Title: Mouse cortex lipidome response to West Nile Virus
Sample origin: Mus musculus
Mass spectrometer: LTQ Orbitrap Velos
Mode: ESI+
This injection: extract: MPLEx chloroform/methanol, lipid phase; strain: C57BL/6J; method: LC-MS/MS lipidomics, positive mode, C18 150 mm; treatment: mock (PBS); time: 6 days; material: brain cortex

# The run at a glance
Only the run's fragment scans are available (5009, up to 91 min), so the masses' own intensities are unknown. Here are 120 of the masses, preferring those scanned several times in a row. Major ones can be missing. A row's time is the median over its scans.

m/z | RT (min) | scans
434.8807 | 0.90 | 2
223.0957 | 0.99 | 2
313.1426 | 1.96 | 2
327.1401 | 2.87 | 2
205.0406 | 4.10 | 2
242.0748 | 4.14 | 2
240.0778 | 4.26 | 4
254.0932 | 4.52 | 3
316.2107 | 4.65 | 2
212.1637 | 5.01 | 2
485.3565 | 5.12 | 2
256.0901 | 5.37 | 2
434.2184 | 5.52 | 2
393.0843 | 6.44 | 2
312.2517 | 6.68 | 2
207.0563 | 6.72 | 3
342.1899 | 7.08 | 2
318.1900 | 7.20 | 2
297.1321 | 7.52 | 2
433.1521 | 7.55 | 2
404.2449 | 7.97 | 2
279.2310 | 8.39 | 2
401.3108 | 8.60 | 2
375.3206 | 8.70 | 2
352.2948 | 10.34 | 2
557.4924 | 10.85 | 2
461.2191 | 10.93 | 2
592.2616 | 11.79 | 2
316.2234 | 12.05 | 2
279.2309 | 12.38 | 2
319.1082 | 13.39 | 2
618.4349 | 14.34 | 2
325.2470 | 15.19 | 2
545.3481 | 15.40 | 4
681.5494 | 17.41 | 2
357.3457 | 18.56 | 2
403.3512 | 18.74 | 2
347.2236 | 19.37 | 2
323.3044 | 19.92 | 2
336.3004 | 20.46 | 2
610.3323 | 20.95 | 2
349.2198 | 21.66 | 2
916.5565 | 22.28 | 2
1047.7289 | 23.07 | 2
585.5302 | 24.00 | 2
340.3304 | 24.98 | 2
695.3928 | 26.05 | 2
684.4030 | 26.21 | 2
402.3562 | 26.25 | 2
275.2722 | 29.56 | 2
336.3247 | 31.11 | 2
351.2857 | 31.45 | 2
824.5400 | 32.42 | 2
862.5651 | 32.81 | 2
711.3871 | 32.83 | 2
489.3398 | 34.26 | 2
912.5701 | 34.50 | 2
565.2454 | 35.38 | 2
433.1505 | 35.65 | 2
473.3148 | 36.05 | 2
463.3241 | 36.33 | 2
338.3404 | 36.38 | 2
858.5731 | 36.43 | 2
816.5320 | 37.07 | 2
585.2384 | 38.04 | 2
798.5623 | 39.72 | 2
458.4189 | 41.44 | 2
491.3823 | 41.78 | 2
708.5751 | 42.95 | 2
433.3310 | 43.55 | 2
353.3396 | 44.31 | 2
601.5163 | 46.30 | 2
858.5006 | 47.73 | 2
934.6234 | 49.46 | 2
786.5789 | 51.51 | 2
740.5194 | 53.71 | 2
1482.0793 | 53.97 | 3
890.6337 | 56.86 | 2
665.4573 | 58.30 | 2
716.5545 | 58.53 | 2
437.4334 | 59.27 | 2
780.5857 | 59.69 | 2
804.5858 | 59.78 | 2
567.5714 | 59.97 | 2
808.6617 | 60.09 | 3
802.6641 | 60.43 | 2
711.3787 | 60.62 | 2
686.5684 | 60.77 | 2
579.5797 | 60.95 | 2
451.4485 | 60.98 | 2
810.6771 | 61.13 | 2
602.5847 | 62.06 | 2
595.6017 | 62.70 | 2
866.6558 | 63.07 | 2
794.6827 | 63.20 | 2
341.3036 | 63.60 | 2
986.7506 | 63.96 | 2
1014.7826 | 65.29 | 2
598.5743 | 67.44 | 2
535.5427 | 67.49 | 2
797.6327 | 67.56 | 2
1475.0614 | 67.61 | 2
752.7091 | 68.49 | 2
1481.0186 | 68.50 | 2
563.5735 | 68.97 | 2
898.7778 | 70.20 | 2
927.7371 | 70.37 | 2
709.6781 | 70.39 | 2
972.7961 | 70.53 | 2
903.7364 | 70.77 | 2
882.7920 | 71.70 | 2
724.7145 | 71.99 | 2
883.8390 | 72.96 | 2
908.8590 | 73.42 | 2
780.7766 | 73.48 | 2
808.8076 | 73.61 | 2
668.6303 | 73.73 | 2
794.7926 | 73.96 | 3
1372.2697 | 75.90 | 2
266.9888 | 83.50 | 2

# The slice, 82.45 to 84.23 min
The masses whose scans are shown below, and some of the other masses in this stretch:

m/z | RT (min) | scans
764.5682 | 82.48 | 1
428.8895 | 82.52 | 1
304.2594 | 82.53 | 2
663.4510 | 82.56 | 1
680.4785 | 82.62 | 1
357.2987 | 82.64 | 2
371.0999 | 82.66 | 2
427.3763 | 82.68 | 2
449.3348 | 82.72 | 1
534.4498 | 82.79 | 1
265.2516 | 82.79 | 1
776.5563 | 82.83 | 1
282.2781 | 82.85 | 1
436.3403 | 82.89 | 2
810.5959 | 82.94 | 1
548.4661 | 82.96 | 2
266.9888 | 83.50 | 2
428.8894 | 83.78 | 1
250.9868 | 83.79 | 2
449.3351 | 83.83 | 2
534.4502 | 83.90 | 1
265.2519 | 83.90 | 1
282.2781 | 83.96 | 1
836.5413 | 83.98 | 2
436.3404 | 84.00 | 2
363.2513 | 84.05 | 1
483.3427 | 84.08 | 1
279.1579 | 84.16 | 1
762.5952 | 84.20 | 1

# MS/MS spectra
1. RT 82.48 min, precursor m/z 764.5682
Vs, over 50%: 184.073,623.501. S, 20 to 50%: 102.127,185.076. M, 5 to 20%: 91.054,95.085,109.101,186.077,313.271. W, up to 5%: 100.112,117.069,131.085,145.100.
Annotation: Fragments with one fitting formula: 109.101 C8H13+, 102.127 C6H16N+, 95.085 C7H11+, 91.054 C7H7+. Formula: undetermined. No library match.

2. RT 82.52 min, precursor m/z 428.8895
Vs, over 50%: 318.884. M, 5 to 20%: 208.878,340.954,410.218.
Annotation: Ion formula C9H16Cl6O4P+; adduct and structure open. This scan alone may not settle the call.

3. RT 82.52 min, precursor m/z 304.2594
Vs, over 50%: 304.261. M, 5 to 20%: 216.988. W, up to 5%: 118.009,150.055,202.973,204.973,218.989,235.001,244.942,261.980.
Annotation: Ion formula C18H35NNaO+; adduct and structure open. Another ion of the same compound would help confirm this.

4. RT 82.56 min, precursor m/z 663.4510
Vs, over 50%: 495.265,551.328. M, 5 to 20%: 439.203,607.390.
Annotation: [M+H]+ of C42H63O4P, probably Tris(2,4-di-tert-butylphenyl)phosphate, CC(C)(C)c1ccc(OP(=O)(Oc2ccc(C(C)(C)C)cc2C(C)(C)C)Oc2ccc(C(C)(C)C)cc2C(C)(C)C)c(C(C)(C)C)c1. (p = 0.80).
Structure candidates for C42H63O4P [M+H]+, most likely first: Tris(2,4-di-tert-butylphenyl)phosphate, CC(C)(C)c1ccc(OP(=O)(Oc2ccc(C(C)(C)C)cc2C(C)(C)C)Oc2ccc(C(C)(C)C)cc2C(C)(C)C)c(C(C)(C)C)c1, p=0.80; tris(3,5-ditert-butylphenyl) phosphate, CC(C)(C)c1cc(OP(=O)(Oc2cc(C(C)(C)C)cc(C(C)(C)C)c2)Oc2cc(C(C)(C)C)cc(C(C)(C)C)c2)cc(C(C)(C)C)c1, p=0.04; not listed, p=0.16
Fragment ions: 607.390 C38H56O4P+; 551.328 C34H48O4P+; 495.265 C30H40O4P+; 439.203 C26H32O4P+

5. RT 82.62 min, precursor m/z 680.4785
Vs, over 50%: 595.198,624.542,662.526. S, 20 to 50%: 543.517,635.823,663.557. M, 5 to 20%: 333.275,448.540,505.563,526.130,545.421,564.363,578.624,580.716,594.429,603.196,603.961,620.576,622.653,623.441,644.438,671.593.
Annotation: Tentative composition C42H67NO4P+. Another ion of the same compound would help confirm this.

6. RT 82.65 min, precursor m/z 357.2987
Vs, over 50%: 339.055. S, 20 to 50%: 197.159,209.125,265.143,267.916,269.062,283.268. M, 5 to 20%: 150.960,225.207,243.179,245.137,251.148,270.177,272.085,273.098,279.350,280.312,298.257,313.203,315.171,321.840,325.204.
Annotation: Tentative composition C21H41O4+. This scan alone may not settle the call.

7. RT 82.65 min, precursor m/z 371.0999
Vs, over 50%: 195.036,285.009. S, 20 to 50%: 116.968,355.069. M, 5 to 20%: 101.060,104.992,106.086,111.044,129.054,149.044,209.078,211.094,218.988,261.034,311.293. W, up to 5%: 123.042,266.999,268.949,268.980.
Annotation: Reads as siloxane background ion. This scan alone may not settle the call. (p = 0.93)

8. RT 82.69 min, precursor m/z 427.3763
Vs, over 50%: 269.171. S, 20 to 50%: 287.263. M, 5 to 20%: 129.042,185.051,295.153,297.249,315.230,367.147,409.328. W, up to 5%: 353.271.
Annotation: Ion formula C26H51O4+; adduct and structure open. This scan alone may not settle the call. Much of the strong signal is not assigned to this ion.

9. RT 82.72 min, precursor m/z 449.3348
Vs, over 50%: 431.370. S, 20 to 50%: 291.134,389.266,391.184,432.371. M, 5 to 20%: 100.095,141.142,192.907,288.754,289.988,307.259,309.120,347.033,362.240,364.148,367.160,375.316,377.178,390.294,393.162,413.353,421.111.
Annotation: Tentative composition C26H45N2O4+. This scan alone may not settle the call.

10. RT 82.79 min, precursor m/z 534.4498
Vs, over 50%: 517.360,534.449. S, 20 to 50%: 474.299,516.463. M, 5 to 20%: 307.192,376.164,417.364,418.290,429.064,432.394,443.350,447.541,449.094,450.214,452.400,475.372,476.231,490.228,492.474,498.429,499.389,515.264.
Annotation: Tentative composition C33H60NO4+. This scan alone may not settle the call.

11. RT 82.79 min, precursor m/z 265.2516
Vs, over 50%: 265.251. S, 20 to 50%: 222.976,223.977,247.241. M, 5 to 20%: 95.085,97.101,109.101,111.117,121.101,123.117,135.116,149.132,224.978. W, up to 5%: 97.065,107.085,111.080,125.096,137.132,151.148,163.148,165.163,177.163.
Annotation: Ion formula C18H33O+; adduct and structure open. (p = 1.00).
Fragment ions: 265.251 C18H33O+ precursor; 247.241 C18H31+; 177.163 C13H21+; 165.163 C12H21+; 163.148 C12H19+; 151.148 C11H19+; 149.132 C11H17+; 137.132 C10H17+; 135.116 C10H15+; 125.096 C8H13O+; 123.117 C9H15+; 121.101 C9H13+; 111.117 C8H15+; 111.080 C7H11O+; 109.101 C8H13+; 107.085 C8H11+; 97.101 C7H13+; 97.065 C6H9O+; 95.085 C7H11+

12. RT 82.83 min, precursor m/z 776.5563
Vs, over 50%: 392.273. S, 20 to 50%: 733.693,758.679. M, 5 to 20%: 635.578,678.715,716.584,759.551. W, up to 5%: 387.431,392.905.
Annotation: Tentative composition C45H79NO7P+. This scan alone may not settle the call.

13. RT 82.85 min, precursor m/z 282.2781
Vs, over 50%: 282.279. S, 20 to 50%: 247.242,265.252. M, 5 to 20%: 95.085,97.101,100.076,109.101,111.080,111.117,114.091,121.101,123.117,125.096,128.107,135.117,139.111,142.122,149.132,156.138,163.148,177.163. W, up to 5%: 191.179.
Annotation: Tentatively the lipid FA 18:1 amide (C18H35NO, [M+H]+). (p = 0.53).
Fragment ions: 282.279 C18H36NO+ precursor; 265.252 C18H33O+; 247.242 C18H31+; 156.138 C9H18NO+; 149.132 C11H17+; 142.122 C8H16NO+; 139.111 C9H15O+; 135.117 C10H15+; 128.107 C7H14NO+; 125.096 C8H13O+; 123.117 C9H15+; 121.101 C9H13+; 114.091 C6H12NO+; 111.117 C8H15+; 111.080 C7H11O+; 109.101 C8H13+; 100.076 C5H10NO+; 97.101 C7H13+; 95.085 C7H11+

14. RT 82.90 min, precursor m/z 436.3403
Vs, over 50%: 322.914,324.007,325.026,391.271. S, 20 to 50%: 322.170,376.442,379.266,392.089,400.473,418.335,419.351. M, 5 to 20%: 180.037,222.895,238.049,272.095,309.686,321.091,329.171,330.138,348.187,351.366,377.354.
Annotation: Tentative composition C26H46NO4+. Much of the strong signal is not assigned to this ion.

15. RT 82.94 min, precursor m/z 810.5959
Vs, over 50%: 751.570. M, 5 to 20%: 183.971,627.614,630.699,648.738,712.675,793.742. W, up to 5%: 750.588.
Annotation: Ion formula C46H85NO8P+; adduct and structure open. This scan alone may not settle the call.

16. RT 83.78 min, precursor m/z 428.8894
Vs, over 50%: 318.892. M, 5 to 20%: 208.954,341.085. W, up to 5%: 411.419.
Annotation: Ion formula C9H16Cl6O4P+; adduct and structure open. This scan alone may not settle the call.

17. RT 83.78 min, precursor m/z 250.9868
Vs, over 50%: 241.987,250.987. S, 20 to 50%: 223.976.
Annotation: Reads as inorganic or metal-containing ion. (p = 0.80)

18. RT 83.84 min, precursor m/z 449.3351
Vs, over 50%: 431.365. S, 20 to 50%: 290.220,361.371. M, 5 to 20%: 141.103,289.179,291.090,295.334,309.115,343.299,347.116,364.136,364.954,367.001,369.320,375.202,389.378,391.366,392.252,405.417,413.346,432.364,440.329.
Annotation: Tentative composition C26H45N2O4+.

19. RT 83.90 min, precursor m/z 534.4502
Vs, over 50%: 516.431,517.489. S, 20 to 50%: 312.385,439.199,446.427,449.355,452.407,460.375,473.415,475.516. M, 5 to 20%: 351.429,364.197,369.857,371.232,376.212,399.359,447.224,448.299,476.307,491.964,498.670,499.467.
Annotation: Tentative composition C33H60NO4+. This scan alone may not settle the call. Much of the strong signal is not assigned to this ion.

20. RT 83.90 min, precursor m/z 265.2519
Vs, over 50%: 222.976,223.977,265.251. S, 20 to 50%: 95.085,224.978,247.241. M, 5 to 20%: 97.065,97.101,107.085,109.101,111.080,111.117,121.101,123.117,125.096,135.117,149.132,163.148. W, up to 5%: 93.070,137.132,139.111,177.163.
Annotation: Ion formula C18H33O+; adduct and structure open.

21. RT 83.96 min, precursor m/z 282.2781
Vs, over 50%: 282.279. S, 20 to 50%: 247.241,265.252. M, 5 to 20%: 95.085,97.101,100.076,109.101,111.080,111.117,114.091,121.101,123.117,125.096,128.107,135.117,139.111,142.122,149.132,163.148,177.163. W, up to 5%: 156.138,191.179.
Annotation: Tentatively the lipid FA 18:1 amide (C18H35NO, [M+H]+). (p = 0.53).
Fragment ions: 282.279 C18H36NO+ precursor; 265.252 C18H33O+; 247.241 C18H31+; 156.138 C9H18NO+; 149.132 C11H17+; 142.122 C8H16NO+; 139.111 C9H15O+; 135.117 C10H15+; 128.107 C7H14NO+; 125.096 C8H13O+; 123.117 C9H15+; 121.101 C9H13+; 114.091 C6H12NO+; 111.117 C8H15+; 111.080 C7H11O+; 109.101 C8H13+; 100.076 C5H10NO+; 97.101 C7H13+; 95.085 C7H11+

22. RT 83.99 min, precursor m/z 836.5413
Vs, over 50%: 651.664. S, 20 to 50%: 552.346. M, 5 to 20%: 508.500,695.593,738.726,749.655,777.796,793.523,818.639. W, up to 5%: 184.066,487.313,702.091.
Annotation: Tentative composition C46H79NO10P+. This scan alone may not settle the call.

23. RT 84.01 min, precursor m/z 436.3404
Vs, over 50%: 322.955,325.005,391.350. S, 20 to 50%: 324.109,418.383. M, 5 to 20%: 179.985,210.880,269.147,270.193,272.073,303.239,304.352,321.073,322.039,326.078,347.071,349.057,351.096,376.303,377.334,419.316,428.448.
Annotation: Tentative composition C26H46NO4+. Much of the strong signal is not assigned to this ion.

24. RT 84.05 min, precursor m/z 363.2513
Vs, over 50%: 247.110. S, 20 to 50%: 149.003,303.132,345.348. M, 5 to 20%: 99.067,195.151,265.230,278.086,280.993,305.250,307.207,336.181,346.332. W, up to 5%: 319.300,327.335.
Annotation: Tentative composition C22H35O4+. Much of the strong signal is not assigned to this ion.

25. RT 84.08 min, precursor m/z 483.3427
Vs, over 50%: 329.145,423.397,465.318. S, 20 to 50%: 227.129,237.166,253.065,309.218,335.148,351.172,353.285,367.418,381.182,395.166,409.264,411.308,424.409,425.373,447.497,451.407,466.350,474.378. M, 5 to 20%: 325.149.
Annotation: Tentative composition C29H48NaO4+. Another ion of the same compound would help confirm this.

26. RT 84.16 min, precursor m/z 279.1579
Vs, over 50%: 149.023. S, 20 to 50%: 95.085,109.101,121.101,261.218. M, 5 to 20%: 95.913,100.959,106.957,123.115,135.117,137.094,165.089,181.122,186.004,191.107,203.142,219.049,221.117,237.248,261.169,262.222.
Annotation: Likely formula C16H22O4 ([M+H]+, ion C16H23O4+). (p = 0.81).
Structure candidates for C16H22O4 [M+H]+, most likely first: Dibutyl phthalate, CCCCOC(=O)c1ccccc1C(=O)OCCCC, p=0.09; Octyl hydrogen phthalate, CCCCCCCCOC(=O)c1ccccc1C(=O)O, p=0.04; Diisobutyl phthalate, CC(C)COC(=O)c1ccccc1C(=O)OCC(C)C, p=0.03; not listed, p=0.84
Fragment ions: 221.117 C13H17O3+; 191.107 C12H15O2+; 181.122 C11H17O2+; 149.023 C8H5O3+; 135.117 C10H15+; 121.101 C9H13+; 109.101 C8H13+; 95.085 C7H11+

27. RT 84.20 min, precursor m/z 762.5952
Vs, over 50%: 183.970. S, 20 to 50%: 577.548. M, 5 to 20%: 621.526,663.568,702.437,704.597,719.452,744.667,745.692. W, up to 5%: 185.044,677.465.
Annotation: Tentative composition C42H85NO8P+. This scan alone may not settle the call. Much of the strong signal is not assigned to this ion.

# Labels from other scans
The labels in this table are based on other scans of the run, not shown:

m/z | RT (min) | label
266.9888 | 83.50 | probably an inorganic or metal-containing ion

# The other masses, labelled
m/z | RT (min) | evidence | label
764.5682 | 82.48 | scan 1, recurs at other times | not assigned (perhaps background, or a peak's tail)
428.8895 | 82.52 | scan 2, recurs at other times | probably C9H16Cl6O4P+ (perhaps background, or a peak's tail)
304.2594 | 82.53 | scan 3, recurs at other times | probably C18H35NNaO+ (perhaps background, or a peak's tail)
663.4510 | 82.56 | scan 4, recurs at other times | likely Tris(2,4-di-tert-butylphenyl)phosphate, C42H63O4P [M+H]+, usually a lab contaminant (perhaps background, or a peak's tail)
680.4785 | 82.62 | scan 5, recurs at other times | tentatively C42H67NO4P+ (perhaps background, or a peak's tail)
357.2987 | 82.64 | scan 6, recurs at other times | tentatively C21H41O4+ (perhaps background, or a peak's tail)
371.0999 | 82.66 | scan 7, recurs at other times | probably a siloxane background ion (perhaps background, or a peak's tail)
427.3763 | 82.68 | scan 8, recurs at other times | probably C26H51O4+ (the spectrum may be mixed) (perhaps background, or a peak's tail)
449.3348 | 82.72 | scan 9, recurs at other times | tentatively C26H45N2O4+ (perhaps background, or a peak's tail)
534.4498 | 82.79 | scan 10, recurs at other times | tentatively C33H60NO4+ (perhaps background, or a peak's tail)
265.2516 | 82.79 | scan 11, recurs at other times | C18H33O+ (perhaps background, or a peak's tail)
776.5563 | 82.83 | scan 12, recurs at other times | tentatively C45H79NO7P+ (perhaps background, or a peak's tail)
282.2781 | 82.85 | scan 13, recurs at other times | tentatively FA 18:1 amide, C18H35NO [M+H]+, usually a lab contaminant (perhaps background, or a peak's tail)
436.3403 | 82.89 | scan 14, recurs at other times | tentatively C26H46NO4+ (the spectrum may be mixed) (perhaps background, or a peak's tail)
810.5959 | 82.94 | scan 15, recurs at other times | probably C46H85NO8P+ (perhaps background, or a peak's tail)
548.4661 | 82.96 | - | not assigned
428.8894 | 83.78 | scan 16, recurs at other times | probably C9H16Cl6O4P+ (perhaps background, or a peak's tail)
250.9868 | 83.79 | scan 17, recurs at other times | probably an inorganic or metal-containing ion (perhaps background, or a peak's tail)
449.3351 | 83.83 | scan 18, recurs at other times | tentatively C26H45N2O4+ (perhaps background, or a peak's tail)
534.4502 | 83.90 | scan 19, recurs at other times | tentatively C33H60NO4+ (the spectrum may be mixed) (perhaps background, or a peak's tail)
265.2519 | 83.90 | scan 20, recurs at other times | probably C18H33O+ (perhaps background, or a peak's tail)
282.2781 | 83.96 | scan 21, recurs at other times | tentatively FA 18:1 amide, C18H35NO [M+H]+, usually a lab contaminant (perhaps background, or a peak's tail)
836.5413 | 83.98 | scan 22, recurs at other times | tentatively C46H79NO10P+ (perhaps background, or a peak's tail)
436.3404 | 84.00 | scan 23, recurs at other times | tentatively C26H46NO4+ (the spectrum may be mixed) (perhaps background, or a peak's tail)
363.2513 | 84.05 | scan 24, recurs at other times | tentatively C22H35O4+ (the spectrum may be mixed) (perhaps background, or a peak's tail)
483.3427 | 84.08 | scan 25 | tentatively C29H48NaO4+
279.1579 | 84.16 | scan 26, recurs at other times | probably C16H22O4 [M+H]+ (perhaps background, or a peak's tail)
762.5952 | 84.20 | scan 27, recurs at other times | tentatively C42H85NO8P+ (the spectrum may be mixed) (perhaps background, or a peak's tail)